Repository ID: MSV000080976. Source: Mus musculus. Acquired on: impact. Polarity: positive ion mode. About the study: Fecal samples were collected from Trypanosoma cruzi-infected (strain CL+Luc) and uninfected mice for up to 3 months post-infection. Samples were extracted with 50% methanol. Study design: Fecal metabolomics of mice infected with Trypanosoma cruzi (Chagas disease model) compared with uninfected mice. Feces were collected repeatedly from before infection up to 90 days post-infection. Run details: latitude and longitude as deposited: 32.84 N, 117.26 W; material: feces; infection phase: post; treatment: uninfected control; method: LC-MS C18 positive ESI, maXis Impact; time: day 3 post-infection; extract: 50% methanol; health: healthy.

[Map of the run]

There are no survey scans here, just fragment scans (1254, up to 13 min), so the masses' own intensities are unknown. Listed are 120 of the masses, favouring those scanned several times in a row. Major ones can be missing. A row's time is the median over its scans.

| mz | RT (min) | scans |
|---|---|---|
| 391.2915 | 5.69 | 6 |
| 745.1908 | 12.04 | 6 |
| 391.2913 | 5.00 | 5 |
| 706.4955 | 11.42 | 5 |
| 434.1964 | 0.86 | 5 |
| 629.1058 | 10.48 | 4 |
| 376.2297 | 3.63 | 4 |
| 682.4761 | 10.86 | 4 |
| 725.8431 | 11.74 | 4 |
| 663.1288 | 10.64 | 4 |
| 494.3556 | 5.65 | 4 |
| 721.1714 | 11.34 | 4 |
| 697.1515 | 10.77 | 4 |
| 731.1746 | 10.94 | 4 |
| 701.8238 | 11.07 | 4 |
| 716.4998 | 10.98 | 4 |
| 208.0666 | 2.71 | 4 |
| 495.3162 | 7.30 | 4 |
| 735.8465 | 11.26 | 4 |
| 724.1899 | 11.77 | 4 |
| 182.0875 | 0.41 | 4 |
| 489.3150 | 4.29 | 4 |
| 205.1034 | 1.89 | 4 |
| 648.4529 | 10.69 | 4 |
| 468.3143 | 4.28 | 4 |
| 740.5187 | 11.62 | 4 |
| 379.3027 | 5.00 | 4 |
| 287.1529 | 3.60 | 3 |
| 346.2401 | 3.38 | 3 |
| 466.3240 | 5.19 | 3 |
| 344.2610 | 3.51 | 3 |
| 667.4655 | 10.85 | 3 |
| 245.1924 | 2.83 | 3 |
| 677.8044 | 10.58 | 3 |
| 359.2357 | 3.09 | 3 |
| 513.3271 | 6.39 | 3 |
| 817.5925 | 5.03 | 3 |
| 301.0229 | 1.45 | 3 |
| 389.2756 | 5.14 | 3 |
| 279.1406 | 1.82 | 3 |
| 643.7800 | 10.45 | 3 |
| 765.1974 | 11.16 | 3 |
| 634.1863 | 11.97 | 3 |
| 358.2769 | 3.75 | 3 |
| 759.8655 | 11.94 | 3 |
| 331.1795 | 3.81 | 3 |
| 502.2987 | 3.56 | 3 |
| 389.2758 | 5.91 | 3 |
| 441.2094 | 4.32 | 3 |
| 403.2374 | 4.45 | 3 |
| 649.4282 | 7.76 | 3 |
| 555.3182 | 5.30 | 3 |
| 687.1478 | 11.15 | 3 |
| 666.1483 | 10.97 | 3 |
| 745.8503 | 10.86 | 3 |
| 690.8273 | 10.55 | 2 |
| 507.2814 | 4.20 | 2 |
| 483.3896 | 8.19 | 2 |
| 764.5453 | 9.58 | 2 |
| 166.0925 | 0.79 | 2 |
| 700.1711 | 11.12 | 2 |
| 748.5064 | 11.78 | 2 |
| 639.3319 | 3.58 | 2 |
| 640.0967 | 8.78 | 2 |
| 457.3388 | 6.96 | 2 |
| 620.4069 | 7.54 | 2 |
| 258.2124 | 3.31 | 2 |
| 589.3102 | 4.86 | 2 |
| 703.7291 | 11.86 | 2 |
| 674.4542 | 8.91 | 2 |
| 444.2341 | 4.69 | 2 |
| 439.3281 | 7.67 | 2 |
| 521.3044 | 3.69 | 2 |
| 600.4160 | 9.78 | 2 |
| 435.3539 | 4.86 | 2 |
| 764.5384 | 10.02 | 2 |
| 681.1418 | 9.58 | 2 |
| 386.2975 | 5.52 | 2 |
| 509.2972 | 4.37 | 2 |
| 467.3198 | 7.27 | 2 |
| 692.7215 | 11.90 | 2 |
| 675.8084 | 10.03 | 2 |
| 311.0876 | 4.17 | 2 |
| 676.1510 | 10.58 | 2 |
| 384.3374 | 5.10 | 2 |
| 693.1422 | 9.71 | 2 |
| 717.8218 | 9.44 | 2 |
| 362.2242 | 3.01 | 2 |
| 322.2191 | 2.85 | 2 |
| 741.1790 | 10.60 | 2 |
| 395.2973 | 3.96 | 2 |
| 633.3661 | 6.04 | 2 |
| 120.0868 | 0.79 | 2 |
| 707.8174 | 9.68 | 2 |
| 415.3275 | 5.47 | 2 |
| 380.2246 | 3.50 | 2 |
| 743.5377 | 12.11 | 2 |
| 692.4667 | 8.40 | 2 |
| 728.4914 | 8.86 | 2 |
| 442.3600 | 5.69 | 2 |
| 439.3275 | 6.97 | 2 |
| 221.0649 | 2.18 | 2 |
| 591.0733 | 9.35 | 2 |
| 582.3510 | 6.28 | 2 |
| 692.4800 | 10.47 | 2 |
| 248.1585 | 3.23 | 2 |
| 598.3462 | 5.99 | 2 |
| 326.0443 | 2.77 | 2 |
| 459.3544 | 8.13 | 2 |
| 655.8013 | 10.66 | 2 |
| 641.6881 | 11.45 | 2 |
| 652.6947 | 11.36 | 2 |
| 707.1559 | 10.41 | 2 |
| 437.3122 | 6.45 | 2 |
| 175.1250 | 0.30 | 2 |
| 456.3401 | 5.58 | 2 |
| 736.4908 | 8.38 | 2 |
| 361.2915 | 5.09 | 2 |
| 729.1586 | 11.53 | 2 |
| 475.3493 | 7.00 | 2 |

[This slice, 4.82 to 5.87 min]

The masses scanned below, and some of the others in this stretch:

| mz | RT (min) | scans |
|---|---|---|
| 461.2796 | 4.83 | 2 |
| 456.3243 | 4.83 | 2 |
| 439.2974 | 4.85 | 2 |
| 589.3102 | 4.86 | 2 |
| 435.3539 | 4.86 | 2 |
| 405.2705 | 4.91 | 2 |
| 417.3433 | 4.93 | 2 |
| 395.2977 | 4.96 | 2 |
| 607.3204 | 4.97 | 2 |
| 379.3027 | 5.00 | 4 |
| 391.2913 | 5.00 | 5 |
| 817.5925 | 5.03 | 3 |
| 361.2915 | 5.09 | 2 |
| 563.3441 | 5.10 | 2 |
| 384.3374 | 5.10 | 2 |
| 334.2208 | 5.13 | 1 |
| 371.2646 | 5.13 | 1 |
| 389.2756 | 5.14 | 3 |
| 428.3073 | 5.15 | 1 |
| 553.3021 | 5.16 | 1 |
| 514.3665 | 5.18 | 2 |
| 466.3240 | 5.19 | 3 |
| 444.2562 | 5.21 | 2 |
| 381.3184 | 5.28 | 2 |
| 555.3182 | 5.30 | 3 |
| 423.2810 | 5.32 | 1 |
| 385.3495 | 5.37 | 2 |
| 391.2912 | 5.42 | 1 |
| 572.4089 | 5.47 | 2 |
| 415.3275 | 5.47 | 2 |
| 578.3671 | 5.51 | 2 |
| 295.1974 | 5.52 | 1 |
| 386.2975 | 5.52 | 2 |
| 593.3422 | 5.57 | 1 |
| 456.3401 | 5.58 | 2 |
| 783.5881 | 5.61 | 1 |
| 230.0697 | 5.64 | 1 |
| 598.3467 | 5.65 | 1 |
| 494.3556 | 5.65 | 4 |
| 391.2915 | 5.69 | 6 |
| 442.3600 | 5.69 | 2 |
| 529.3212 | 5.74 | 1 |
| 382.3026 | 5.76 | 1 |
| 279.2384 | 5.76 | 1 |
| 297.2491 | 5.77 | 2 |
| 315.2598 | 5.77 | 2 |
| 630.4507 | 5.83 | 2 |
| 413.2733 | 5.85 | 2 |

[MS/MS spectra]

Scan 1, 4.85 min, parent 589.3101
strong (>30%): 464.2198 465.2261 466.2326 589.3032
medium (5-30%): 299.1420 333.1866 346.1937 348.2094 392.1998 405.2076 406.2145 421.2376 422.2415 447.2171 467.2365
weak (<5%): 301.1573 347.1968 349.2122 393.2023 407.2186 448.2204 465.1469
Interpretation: C33H41N4O6+; most likely C33H40N4O6 as [M+H]+. No structure assigned. Class: Tetrapyrroles and derivatives.
Peak assignments: 589.3032 = C33H41N4O6+ (precursor); 466.2326 = C26H32N3O5+ (loss of C7H9NO); 465.2261 = C28H33O6+ (loss of C5H8N4); 464.2198 = C26H30N3O5+ (loss of C7H11NO); 447.2171 = C28H31O5+ (loss of C5H10N4O); 406.2145 = C24H28N3O3+ (loss of C9H13NO3); 348.2094 = C22H26N3O+; 346.1937 = C22H24N3O+; 333.1866 = C23H25O2+; 299.1420 = C17H19N2O3+
Possible structures for C33H40N4O6 [M+H]+ (probability): CC=C1C(=CC2=NC(=Cc3[nH]c(CC4NC(=O)C(CC)=C4C)c(C)c3CCC(=O)O)C(CCC(=O)O)=C2C)NC(=O)C1C (in silico) 0.13; something else 0.87

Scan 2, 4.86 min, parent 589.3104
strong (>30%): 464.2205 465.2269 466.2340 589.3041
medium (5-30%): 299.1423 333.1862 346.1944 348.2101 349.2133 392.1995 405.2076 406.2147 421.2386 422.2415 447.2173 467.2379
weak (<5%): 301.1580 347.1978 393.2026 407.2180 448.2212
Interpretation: C33H41N4O6+; most likely C33H40N4O6 as [M+H]+. No structure assigned. Class: Tetrapyrroles and derivatives.
Peak assignments: 589.3041 = C33H41N4O6+ (precursor); 466.2340 = C26H32N3O5+ (loss of C7H9NO); 465.2269 = C28H33O6+ (loss of C5H8N4); 447.2173 = C28H31O5+ (loss of C5H10N4O); 406.2147 = C24H28N3O3+ (loss of C9H13NO3); 392.1995 = C23H26N3O3+ (loss of C10H15NO3); 348.2101 = C22H26N3O+; 346.1944 = C22H24N3O+; 333.1862 = C23H25O2+
Possible structures for C33H40N4O6 [M+H]+ (probability): CC=C1C(=CC2=NC(=Cc3[nH]c(CC4NC(=O)C(CC)=C4C)c(C)c3CCC(=O)O)C(CCC(=O)O)=C2C)NC(=O)C1C (in silico) 0.13; something else 0.87

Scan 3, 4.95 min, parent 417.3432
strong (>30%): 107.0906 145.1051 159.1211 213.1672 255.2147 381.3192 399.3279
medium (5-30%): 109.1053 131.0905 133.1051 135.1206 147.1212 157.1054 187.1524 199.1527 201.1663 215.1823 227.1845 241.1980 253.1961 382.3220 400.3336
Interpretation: Tentative formulas, best first: C24H49O3S+ 0.09. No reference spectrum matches.

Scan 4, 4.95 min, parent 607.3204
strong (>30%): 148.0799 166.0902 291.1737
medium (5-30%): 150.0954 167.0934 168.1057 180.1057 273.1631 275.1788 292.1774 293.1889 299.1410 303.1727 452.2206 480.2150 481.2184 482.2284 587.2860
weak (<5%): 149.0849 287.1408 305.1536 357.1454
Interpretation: Best ion formula, uncertain: C33H43N4O7+. Some main peaks are unassigned, so the spectrum may be mixed.

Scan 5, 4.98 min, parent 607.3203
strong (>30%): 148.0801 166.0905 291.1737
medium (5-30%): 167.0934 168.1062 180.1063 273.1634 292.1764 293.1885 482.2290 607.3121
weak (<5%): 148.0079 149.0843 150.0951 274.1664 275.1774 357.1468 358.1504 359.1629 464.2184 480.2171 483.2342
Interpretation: C33H43N4O7+; most likely C33H42N4O7 as [M+H]+. No structure assigned.

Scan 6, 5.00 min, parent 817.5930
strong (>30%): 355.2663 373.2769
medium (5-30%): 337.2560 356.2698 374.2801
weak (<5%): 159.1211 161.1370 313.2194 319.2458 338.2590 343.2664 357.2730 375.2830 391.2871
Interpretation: Best ion formula, uncertain: C48H81O10+. This scan alone may not settle the call.
Peak assignments: 373.2769 = C24H37O3+; 355.2663 = C24H35O2+; 337.2560 = C24H33O+

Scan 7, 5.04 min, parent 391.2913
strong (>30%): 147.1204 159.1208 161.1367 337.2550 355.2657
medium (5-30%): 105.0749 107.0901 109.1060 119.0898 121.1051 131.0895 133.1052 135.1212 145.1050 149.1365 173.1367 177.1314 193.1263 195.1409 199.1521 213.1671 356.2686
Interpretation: Tentative formulas, best first: C21H43O4S+ 0.09. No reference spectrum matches.

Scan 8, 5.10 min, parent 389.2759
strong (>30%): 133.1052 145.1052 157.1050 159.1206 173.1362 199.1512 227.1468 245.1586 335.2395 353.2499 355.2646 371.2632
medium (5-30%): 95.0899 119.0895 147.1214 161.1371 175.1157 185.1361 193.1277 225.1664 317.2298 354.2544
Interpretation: Tentative formulas, best first: C21H41O4S+ 0.10. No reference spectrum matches.

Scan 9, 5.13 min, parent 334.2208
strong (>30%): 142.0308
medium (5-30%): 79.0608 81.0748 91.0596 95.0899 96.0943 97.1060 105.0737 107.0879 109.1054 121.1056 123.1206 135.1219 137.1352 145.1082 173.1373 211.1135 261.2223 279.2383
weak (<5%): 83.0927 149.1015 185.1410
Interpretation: Small ions: 145.1082 C5H13N4O+. Tentative formulas, best first: C20H32NOS+ 0.20. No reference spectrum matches.

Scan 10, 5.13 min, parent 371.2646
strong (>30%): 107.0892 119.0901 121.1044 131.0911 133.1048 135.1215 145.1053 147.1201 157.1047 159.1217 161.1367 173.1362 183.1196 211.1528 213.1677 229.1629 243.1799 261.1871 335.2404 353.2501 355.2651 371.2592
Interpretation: Tentative formulas, best first: C21H39O3S+ 0.18. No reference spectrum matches.

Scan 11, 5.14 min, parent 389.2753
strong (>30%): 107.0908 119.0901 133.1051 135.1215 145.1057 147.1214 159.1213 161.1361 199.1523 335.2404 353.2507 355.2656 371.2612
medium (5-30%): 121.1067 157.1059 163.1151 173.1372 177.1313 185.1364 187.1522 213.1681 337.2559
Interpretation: Tentative formulas, best first: C21H41O4S+ 0.19. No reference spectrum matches.

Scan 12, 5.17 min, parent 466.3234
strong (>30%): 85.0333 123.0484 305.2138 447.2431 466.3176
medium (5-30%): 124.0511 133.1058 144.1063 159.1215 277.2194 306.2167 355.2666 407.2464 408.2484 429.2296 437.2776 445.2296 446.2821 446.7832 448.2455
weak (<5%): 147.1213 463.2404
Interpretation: Best ion formula, uncertain: C26H44NO6+. This scan alone may not settle the call.

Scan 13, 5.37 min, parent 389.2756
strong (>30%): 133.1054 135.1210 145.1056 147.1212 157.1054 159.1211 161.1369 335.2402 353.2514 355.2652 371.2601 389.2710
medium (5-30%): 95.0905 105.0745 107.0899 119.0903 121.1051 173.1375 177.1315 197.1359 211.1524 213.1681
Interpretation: Tentative formulas, best first: C21H41O4S+ 0.10. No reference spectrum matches.

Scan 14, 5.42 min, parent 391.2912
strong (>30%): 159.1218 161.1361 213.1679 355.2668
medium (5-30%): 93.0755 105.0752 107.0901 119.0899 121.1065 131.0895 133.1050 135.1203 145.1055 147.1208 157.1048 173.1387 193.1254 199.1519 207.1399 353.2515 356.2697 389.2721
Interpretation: Tentative formulas, best first: C21H43O4S+ 0.19. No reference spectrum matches.

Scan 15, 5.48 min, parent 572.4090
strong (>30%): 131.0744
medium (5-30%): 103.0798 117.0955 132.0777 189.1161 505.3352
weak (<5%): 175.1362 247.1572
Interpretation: Best ion formula, uncertain: C27H58NO11+. This scan alone may not settle the call.

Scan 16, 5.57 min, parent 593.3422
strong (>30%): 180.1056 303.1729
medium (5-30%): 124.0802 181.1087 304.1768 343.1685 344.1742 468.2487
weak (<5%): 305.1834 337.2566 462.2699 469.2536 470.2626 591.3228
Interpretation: The ion is C33H45N4O6+.

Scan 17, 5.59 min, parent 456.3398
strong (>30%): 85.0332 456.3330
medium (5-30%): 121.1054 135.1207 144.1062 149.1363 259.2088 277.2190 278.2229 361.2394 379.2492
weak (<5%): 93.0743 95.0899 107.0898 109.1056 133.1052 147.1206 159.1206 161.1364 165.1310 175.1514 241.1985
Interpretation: Best ion formula, uncertain: C25H46NO6+.

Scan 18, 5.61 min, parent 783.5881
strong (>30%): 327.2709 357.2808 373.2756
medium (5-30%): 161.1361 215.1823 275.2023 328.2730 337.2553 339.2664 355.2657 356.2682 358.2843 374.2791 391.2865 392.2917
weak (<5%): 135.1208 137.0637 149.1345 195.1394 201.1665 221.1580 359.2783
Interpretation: [M+H]+ of C48H78O8; a weak lead is CC(CCC(=O)O)C1CCC2C3C(O)CC4CC(OC(=O)CCC(C)C5CCC6C7C(O)CC8CC(O)CCC8(C)C7CC(O)C56C)CCC4(C)C3CCC12C or something close to it.
Peak assignments: 391.2865 = C24H39O4+; 373.2756 = C24H37O3+; 357.2808 = C24H37O2+; 355.2657 = C24H35O2+; 337.2553 = C24H33O+; 327.2709 = C23H35O+; 275.2023 = C18H27O2+; 215.1823 = C16H23+; 201.1665 = C15H21+; 195.1394 = C12H19O2+
Possible structures for C48H78O8 [M+H]+ (probability): CC(CCC(=O)O)C1CCC2C3C(O)CC4CC(OC(=O)CCC(C)C5CCC6C7C(O)CC8CC(O)CCC8(C)C7CC(O)C56C)CCC4(C)C3CCC12C 0.20; CC(CCC(=O)OC1CCC2(C)C(C1)CC(O)C1C2CC(O)C2(C)C(C(C)CCC(=O)O)CCC12)C1CCC2C3CCC4CC(O)CCC4(C)C3CC(O)C12C 0.10; CC(CCC(=O)OC1CCC2(C)C(C1)CC(O)C1C2CC(O)C2(C)C(C(C)CCC(=O)O)CCC12)C1CCC2C3C(O)CC4CC(O)CCC4(C)C3CCC12C 0.07; something else 0.63

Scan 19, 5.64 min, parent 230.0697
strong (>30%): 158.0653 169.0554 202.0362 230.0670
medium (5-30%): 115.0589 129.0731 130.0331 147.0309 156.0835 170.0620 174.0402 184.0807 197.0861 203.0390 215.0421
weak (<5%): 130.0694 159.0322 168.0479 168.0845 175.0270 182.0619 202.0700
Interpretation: Tentative formulas, best first: C10H16NOS2+ 0.20. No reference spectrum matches.

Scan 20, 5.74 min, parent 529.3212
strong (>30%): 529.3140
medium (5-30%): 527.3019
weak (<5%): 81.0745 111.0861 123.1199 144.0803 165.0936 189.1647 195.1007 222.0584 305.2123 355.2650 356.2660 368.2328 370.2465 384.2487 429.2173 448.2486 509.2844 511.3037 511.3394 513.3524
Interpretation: Best ion formula, uncertain: C29H46NaO7+. This scan alone may not settle the call.

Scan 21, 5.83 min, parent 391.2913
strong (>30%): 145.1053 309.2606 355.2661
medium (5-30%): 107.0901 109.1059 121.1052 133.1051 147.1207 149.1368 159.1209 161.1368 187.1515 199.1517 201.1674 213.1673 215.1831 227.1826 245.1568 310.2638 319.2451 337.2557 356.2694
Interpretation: Tentative formulas, best first: C21H43O4S+ 0.09. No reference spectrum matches.

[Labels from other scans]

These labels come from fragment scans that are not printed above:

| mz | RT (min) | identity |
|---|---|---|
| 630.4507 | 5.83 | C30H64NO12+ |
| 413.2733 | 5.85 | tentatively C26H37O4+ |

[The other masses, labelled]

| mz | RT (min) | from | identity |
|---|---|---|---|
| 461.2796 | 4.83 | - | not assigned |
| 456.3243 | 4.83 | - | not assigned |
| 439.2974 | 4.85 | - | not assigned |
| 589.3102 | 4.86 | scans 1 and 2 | probably C33H40N4O6 [M+H]+ |
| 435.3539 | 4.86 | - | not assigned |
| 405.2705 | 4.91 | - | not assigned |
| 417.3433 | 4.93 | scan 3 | not assigned |
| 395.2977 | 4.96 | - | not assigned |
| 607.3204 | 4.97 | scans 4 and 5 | probably C33H42N4O7 [M+H]+ |
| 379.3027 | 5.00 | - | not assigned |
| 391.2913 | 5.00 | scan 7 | not assigned |
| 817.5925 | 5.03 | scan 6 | tentatively C48H81O10+ |
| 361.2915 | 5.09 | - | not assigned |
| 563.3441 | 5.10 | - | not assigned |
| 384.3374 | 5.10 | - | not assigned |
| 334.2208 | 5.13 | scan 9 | not assigned |
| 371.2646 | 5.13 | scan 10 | not assigned |
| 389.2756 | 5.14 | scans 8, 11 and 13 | not assigned |
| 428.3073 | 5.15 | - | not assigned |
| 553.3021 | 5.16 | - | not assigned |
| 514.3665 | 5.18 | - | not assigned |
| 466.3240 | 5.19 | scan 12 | tentatively C26H44NO6+ |
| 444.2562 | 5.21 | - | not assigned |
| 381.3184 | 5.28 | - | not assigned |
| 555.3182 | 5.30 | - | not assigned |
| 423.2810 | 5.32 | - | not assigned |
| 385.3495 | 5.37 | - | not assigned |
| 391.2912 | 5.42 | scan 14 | not assigned |
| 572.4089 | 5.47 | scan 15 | tentatively C27H58NO11+ |
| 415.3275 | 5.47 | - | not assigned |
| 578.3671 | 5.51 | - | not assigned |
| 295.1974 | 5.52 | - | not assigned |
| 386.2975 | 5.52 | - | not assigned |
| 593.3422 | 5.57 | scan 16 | probably C33H45N4O6+ |
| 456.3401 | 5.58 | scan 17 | tentatively C25H46NO6+ |
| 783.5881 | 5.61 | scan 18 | tentatively CC(CCC(=O)O)C1CCC2C3C(O)CC4CC(OC(=O)CCC(C)C5CCC6C7C(O)CC8CC(O)CCC8(C)C7CC(O)C56C)CCC4(C)C3CCC12C or an isomer, C48H78O8 [M+H]+ |
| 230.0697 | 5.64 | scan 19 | not assigned |
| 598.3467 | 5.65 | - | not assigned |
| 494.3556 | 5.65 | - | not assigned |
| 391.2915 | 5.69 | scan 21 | not assigned |
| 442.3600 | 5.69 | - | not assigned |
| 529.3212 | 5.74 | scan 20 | tentatively C29H46NaO7+ |
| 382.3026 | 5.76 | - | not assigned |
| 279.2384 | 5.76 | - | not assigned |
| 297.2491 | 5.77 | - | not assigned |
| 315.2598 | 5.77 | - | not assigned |